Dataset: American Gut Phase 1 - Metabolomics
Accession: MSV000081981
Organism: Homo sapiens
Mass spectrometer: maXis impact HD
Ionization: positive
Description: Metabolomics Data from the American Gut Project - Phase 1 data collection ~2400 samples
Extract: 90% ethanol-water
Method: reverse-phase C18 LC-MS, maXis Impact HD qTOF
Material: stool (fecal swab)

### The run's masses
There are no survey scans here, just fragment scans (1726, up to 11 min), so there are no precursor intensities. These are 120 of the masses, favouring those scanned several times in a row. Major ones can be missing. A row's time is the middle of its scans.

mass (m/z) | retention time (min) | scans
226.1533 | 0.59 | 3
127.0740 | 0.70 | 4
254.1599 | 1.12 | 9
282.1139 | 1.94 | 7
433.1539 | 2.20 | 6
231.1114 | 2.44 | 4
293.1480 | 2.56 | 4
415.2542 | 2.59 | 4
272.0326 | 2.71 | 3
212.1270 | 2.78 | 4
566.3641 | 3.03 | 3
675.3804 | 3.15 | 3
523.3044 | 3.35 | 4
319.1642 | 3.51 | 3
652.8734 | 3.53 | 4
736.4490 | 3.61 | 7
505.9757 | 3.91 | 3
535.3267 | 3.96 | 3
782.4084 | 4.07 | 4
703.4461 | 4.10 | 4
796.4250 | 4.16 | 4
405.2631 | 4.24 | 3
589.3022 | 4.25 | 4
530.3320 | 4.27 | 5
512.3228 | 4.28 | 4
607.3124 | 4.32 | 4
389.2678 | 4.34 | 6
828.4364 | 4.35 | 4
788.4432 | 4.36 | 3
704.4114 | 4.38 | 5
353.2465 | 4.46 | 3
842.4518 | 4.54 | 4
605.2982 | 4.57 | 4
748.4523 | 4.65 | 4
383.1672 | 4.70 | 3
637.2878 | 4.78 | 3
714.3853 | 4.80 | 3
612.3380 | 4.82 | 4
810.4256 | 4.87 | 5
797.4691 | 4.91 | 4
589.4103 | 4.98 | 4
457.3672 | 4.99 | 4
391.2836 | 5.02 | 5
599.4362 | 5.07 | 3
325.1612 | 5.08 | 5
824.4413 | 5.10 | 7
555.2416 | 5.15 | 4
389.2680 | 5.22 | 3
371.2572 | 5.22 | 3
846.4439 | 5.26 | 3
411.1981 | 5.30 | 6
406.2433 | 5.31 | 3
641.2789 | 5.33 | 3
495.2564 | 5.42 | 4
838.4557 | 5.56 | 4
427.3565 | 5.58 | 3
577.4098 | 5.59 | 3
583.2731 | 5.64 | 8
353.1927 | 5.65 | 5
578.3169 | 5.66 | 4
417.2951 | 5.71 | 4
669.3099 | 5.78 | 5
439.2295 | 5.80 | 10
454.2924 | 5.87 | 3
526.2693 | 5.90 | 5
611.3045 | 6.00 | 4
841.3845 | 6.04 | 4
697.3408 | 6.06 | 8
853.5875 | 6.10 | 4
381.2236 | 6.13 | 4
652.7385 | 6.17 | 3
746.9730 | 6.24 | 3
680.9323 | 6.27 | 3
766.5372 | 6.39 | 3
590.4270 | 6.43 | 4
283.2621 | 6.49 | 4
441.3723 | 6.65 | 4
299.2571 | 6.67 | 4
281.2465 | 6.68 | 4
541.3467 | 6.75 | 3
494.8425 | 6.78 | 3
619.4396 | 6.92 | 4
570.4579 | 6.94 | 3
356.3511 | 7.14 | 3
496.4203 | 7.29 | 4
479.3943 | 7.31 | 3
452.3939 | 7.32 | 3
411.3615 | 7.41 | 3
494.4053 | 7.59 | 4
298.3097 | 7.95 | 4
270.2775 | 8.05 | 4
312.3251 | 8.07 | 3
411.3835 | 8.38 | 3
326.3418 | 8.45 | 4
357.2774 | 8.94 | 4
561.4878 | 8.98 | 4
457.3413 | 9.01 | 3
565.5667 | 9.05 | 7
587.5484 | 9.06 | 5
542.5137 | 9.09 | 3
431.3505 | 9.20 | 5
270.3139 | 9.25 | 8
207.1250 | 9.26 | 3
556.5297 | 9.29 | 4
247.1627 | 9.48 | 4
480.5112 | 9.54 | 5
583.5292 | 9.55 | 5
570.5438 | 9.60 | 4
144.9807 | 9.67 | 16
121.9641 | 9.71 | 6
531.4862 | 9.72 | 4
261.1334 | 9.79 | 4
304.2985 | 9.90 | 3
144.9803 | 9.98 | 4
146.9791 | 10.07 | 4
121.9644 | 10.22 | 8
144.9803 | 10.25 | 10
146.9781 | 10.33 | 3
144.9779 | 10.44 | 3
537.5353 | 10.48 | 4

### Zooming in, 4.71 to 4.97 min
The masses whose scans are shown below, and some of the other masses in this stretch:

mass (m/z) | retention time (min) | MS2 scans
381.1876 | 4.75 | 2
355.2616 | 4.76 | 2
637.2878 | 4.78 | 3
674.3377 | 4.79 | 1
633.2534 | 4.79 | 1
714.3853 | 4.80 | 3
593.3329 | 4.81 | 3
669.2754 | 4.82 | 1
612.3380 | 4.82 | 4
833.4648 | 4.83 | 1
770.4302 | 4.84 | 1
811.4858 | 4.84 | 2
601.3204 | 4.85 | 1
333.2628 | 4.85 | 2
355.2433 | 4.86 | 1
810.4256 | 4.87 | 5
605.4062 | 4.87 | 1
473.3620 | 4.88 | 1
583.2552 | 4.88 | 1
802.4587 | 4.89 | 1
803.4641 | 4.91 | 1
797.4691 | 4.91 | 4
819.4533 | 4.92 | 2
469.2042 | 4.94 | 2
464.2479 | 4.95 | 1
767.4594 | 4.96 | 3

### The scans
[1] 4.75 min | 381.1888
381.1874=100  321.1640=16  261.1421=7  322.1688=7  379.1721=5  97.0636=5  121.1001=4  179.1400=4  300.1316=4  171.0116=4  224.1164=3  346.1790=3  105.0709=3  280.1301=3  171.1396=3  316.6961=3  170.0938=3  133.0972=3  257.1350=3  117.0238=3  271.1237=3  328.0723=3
Best ion formula, uncertain: C18H30NaO7+.

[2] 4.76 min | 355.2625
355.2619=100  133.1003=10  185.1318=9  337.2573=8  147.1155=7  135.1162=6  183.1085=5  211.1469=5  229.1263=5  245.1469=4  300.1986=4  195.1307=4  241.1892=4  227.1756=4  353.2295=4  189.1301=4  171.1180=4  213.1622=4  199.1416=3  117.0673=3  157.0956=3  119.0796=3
Best ion formula, uncertain: C24H35O2+.

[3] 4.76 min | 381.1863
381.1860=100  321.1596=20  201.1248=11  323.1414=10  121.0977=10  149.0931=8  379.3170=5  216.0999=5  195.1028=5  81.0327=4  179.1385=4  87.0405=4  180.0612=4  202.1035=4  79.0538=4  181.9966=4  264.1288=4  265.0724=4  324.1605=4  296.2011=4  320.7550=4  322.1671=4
The ion is C18H30NaO7+. This scan alone may not settle the call.

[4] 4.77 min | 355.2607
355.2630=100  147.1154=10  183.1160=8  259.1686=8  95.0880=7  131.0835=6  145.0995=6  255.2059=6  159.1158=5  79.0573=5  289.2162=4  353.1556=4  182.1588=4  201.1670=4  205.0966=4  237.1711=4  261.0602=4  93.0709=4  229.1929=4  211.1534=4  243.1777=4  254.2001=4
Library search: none. No formula scored well. Fragments with one fitting formula: 159.1158 C12H15+.

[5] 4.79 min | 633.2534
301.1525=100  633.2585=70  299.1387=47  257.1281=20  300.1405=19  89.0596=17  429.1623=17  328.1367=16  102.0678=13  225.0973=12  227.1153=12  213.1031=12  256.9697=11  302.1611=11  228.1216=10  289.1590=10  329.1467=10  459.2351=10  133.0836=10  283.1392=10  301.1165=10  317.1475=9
Best ion formula, uncertain: C33H37N4O9+. This spectrum alone may not be enough to confirm it.
Assigned peaks:
633.2585 C33H37N4O9+ (precursor)
317.1475 C17H21N2O4+
301.1525 C17H21N2O3+
301.1165 C16H17N2O4+
299.1387 C17H19N2O3+
289.1590 C21H21O+
257.1281 C15H17N2O2+
228.1216 C11H18NO4+
227.1153 C11H17NO4+•
213.1031 C13H13N2O+

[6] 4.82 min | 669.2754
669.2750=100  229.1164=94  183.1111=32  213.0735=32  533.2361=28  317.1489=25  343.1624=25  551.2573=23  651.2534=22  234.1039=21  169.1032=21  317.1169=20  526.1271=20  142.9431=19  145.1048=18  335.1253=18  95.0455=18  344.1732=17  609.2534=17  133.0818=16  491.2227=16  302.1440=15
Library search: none. No formula scored well. Mass differences fit C2H4O2 to 609.2534.

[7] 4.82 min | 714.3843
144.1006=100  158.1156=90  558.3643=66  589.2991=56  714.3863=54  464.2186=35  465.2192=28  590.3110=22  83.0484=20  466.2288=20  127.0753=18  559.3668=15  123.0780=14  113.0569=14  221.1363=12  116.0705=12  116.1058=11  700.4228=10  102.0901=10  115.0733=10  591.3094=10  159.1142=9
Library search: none. No formula scored well. Fragments with one fitting formula: 127.0753 C7H11O2+, 116.0705 C5H10NO2+.

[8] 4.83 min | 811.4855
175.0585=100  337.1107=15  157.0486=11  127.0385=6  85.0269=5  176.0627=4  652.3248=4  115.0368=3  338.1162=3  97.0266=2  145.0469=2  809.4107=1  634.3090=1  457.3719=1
Best ion formula, uncertain: C43H71O14+.

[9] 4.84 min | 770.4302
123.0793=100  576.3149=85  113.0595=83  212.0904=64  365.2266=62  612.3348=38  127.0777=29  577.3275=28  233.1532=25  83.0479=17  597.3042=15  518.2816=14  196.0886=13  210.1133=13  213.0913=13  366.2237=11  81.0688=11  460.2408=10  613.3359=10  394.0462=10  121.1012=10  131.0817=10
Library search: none. No formula scored well. Fragments with one fitting formula: 121.1012 C9H13+, 81.0688 C6H9+.

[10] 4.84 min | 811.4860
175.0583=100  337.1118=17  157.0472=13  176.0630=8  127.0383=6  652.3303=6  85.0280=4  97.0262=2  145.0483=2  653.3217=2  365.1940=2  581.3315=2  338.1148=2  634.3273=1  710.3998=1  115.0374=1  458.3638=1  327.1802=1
Best ion formula, uncertain: C43H71O14+. Some main peaks are unassigned, so the spectrum may be mixed.

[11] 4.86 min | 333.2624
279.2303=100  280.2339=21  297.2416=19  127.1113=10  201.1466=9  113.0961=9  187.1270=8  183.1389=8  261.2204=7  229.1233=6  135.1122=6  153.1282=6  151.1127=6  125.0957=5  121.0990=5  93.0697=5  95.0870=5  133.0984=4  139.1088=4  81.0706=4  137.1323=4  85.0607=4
C18H37O5+; most likely C18H36O5 as [M+H]+. No structure assigned. This scan alone may not settle the call.
Assigned peaks:
297.2416 C18H33O3+ loss of 2 H2O
279.2303 C18H31O2+ loss of 3 H2O
261.2204 C18H29O+
127.1113 C8H15O+
125.0957 C8H13O+
113.0961 C7H13O+
93.0697 C7H9+
81.0706 C6H9+
Possible structures for C18H36O5 [M+H]+ (probability):
Isophloionolic acid, O=C(O)CCCCCCCC(O)C(O)CCCCCCCCO, p=8%
9,10,13-trihydroxystearic acid, CCCCCC(O)CCC(O)C(O)CCCCCCCC(=O)O, p=8%
9,10,12-trihydroxyoctadecanoic acid, CCCCCCC(O)CC(O)C(O)CCCCCCCC(=O)O, p=3%
something else, p=81%

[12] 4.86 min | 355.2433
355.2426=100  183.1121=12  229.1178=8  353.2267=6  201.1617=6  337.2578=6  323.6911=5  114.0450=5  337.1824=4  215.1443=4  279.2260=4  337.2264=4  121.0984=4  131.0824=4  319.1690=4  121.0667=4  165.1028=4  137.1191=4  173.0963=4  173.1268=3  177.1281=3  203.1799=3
Comes out with scan 11, and together they fit one molecule, C18H36O5, as [M+H]+ there and [M+Na]+ here. The ion is then C18H36NaO5+.

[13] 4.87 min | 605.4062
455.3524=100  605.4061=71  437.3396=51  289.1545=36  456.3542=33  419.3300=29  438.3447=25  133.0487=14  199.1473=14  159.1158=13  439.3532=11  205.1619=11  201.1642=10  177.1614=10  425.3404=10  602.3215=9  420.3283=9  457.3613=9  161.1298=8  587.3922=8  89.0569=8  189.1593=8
The ion is C35H57O8+.
Assigned peaks:
605.4061 C35H57O8+ (precursor)
587.3922 C35H55O7+ loss of H2O
455.3524 C30H47O3+
437.3396 C30H45O2+
425.3404 C29H45O2+
201.1642 C15H21+
199.1473 C15H19+
159.1158 C12H15+
133.0487 C5H9O4+

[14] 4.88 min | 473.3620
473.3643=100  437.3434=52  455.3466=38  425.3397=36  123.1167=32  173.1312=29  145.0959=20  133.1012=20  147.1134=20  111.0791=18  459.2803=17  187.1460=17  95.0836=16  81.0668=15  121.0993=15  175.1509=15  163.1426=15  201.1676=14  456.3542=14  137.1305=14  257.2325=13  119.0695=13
The ion is C30H49O4+.

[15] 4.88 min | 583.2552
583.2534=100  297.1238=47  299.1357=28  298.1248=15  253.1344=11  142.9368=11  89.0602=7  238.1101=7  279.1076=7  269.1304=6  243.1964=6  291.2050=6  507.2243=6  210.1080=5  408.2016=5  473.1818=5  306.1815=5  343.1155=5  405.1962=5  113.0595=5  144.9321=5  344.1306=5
C33H35N4O6+; most likely C33H34N4O6 as [M+H]+. No structure assigned.
Assigned peaks:
583.2534 C33H35N4O6+ (precursor)
473.1818 C26H25N4O5+
405.1962 C28H25N2O+
306.1815 C16H24N3O3+
297.1238 C17H17N2O3+
291.2050 C17H27N2O2+
279.1076 C12H15N4O4+
269.1304 C21H17+
253.1344 C16H17N2O+
238.1101 C15H14N2O+•
210.1080 C6H16N3O5+
113.0595 C6H9O2+

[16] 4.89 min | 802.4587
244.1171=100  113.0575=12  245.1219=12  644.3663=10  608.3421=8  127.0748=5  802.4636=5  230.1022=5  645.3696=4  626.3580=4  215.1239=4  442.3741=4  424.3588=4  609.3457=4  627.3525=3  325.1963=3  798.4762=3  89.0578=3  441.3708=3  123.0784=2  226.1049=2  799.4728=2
C40H68NO15+; most likely C40H67NO15 as [M+H]+. No structure assigned.
Assigned peaks:
802.4636 C40H68NO15+ (precursor)
644.3663 C32H54NO12+
608.3421 C32H50NO10+
244.1171 C11H18NO5+
230.1022 C10H16NO5+
127.0748 C7H11O2+

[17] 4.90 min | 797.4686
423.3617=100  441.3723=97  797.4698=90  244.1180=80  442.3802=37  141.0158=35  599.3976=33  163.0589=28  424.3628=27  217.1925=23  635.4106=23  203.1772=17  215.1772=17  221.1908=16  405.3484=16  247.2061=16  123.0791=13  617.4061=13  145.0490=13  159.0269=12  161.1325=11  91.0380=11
Tentatively Soyasaponin III, CC1(C)CC(O)C2(C)CCC3(C)C(=CCC4C5(C)CCC(OC6OC(C(=O)O)C(O)C(O)C6OC6OC(CO)C(O)C(O)C6O)C(C)(CO)C5CCC43C)C2C1 or a related isomer (C42H68O14, [M+H]+).
Assigned peaks:
797.4698 C42H69O14+ (precursor)
635.4106 C36H59O9+
617.4061 C36H57O8+
599.3976 C29H59O12+
442.3802 C30H50O2+•
441.3723 C30H49O2+
423.3617 C30H47O+
405.3484 C30H45+
247.2061 C17H27O+
221.1908 C15H25O+
163.0589 C6H11O5+
161.1325 C12H17+
145.0490 C6H9O4+
91.0380 C3H7O3+
Possible structures for C42H68O14 [M+H]+ (probability):
Soyasaponin III, CC1(C)CC(O)C2(C)CCC3(C)C(=CCC4C5(C)CCC(OC6OC(C(=O)O)C(O)C(O)C6OC6OC(CO)C(O)C(O)C6O)C(C)(CO)C5CCC43C)C2C1, p=38%
CC1(C)CC2C3=CCC4C5(C)CCC(OC6OC(C(=O)O)C(O)C(O)C6OC6OC(CO)C(O)C(O)C6O)C(C)(CO)C5CCC4(C)C3(C)CCC2(C)CC1O, p=13%
something else, p=49%

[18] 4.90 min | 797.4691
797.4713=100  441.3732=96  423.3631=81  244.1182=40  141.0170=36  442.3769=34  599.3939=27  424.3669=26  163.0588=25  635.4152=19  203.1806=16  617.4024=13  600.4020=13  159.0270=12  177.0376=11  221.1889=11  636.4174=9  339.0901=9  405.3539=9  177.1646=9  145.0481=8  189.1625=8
Tentatively Soyasaponin III, CC1(C)CC(O)C2(C)CCC3(C)C(=CCC4C5(C)CCC(OC6OC(C(=O)O)C(O)C(O)C6OC6OC(CO)C(O)C(O)C6O)C(C)(CO)C5CCC43C)C2C1 or a related isomer (C42H68O14, [M+H]+).
Assigned peaks:
797.4713 C42H69O14+ (precursor)
635.4152 C36H59O9+
617.4024 C36H57O8+
600.4020 C36H56O7+•
599.3939 C36H55O7+
441.3732 C30H49O2+
423.3631 C30H47O+
339.0901 C12H19O11+
221.1889 C15H25O+
189.1625 C14H21+
163.0588 C6H11O5+
141.0170 C6H5O4+

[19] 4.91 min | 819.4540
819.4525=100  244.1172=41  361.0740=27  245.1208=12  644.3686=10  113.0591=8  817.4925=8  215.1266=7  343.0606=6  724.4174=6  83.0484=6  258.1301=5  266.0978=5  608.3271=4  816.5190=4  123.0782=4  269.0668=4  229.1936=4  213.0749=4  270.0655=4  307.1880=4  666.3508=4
Comes out with scan 17, and together they fit one molecule, C42H68O14, as [M+H]+ there and [M+Na]+ here. The ion is then C42H68NaO14+.

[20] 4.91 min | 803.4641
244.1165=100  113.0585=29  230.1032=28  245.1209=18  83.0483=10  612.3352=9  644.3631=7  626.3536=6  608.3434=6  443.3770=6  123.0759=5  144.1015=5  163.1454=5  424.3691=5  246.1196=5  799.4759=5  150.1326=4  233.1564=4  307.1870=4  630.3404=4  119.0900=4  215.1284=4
C40H68NO15+; most likely C40H67NO15 as [M+H]+. No structure assigned. The selected precursor is its M+1 isotope peak.

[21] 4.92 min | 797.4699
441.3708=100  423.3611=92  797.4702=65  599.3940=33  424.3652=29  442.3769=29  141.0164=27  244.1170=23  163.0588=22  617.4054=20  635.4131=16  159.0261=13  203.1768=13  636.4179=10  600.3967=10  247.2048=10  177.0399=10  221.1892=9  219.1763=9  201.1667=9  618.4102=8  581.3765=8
Tentatively Soyasaponin III, CC1(C)CC(O)C2(C)CCC3(C)C(=CCC4C5(C)CCC(OC6OC(C(=O)O)C(O)C(O)C6OC6OC(CO)C(O)C(O)C6O)C(C)(CO)C5CCC43C)C2C1 or a related isomer (C42H68O14, [M+H]+). Class: Prenol lipids.
Assigned peaks:
797.4702 C42H69O14+ (precursor)
636.4179 C36H60O9+•
635.4131 C36H59O9+
617.4054 C36H57O8+
599.3940 C36H55O7+
441.3708 C30H49O2+
423.3611 C30H47O+
247.2048 C17H27O+
221.1892 C15H25O+
177.0399 C6H9O6+
163.0588 C6H11O5+

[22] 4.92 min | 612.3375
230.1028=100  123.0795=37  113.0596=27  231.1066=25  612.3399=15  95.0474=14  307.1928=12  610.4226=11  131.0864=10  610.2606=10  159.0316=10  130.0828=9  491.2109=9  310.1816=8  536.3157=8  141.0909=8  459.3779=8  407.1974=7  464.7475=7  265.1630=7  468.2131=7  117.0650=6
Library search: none. No formula scored well. Fragments with one fitting formula: 117.0650 C4H9N2O2+.

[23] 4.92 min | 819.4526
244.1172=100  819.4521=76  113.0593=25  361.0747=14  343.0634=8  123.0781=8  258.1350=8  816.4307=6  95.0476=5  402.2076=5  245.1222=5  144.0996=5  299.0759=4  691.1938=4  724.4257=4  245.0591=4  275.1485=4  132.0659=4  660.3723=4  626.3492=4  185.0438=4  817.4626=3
Elutes with scan 17, and the two masses fit one molecule, C42H68O14, as [M+H]+ there and [M+Na]+ here. The ion is then C42H68NaO14+.

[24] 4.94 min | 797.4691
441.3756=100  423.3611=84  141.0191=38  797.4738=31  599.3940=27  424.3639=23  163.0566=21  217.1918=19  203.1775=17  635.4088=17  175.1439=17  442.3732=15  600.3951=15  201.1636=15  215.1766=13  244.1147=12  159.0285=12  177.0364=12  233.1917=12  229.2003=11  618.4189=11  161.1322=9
The ion is C42H69O14+. This scan alone may not settle the call.

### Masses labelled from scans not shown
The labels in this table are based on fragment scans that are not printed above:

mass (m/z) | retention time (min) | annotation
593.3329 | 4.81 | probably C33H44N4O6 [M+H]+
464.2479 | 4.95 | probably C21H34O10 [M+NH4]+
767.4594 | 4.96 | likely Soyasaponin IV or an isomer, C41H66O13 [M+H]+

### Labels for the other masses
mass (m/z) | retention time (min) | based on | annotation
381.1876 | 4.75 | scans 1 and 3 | tentatively C18H30NaO7+
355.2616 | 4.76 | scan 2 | tentatively C24H35O2+
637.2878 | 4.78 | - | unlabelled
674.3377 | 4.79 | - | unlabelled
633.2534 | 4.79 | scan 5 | tentatively C33H37N4O9+
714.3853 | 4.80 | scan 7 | unlabelled
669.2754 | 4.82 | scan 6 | unlabelled
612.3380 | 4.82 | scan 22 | unlabelled
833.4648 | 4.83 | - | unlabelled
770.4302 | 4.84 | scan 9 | unlabelled
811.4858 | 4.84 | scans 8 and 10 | tentatively C43H71O14+
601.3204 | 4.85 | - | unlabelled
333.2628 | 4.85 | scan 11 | probably C18H36O5 [M+H]+
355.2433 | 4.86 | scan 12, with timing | probably [M+Na]+ of the molecule that gives 333.2628 (C18H36O5)
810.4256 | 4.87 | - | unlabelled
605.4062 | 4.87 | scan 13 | C35H57O8+
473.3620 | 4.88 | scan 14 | probably C30H49O4+
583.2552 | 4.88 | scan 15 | probably C33H34N4O6 [M+H]+
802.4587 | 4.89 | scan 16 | probably C40H67NO15 [M+H]+
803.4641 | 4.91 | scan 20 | perhaps an isotope peak of C40H68NO15+
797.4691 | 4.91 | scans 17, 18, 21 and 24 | tentatively Soyasaponin III or an isomer, C42H68O14 [M+H]+
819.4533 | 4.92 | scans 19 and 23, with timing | probably [M+Na]+ of the molecule that gives 797.4691 (tentatively Soyasaponin III or an isomer)
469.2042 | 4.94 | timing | probably [M+Na]+ of the molecule that gives 464.2479 (C21H34O10)

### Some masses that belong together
- At 4.85 min, 2 masses probably come from one molecule, C18H36O5: 333.2628 [M+H]+ and 355.2433 [M+Na]+.
- At 4.91 min, 2 masses probably come from one molecule, tentatively Soyasaponin III or an isomer (C42H68O14): 797.4691 [M+H]+ and 819.4533 [M+Na]+.
- At 4.95 min, 2 masses probably come from one molecule, C21H34O10: 464.2479 [M+NH4]+ and 469.2042 [M+Na]+.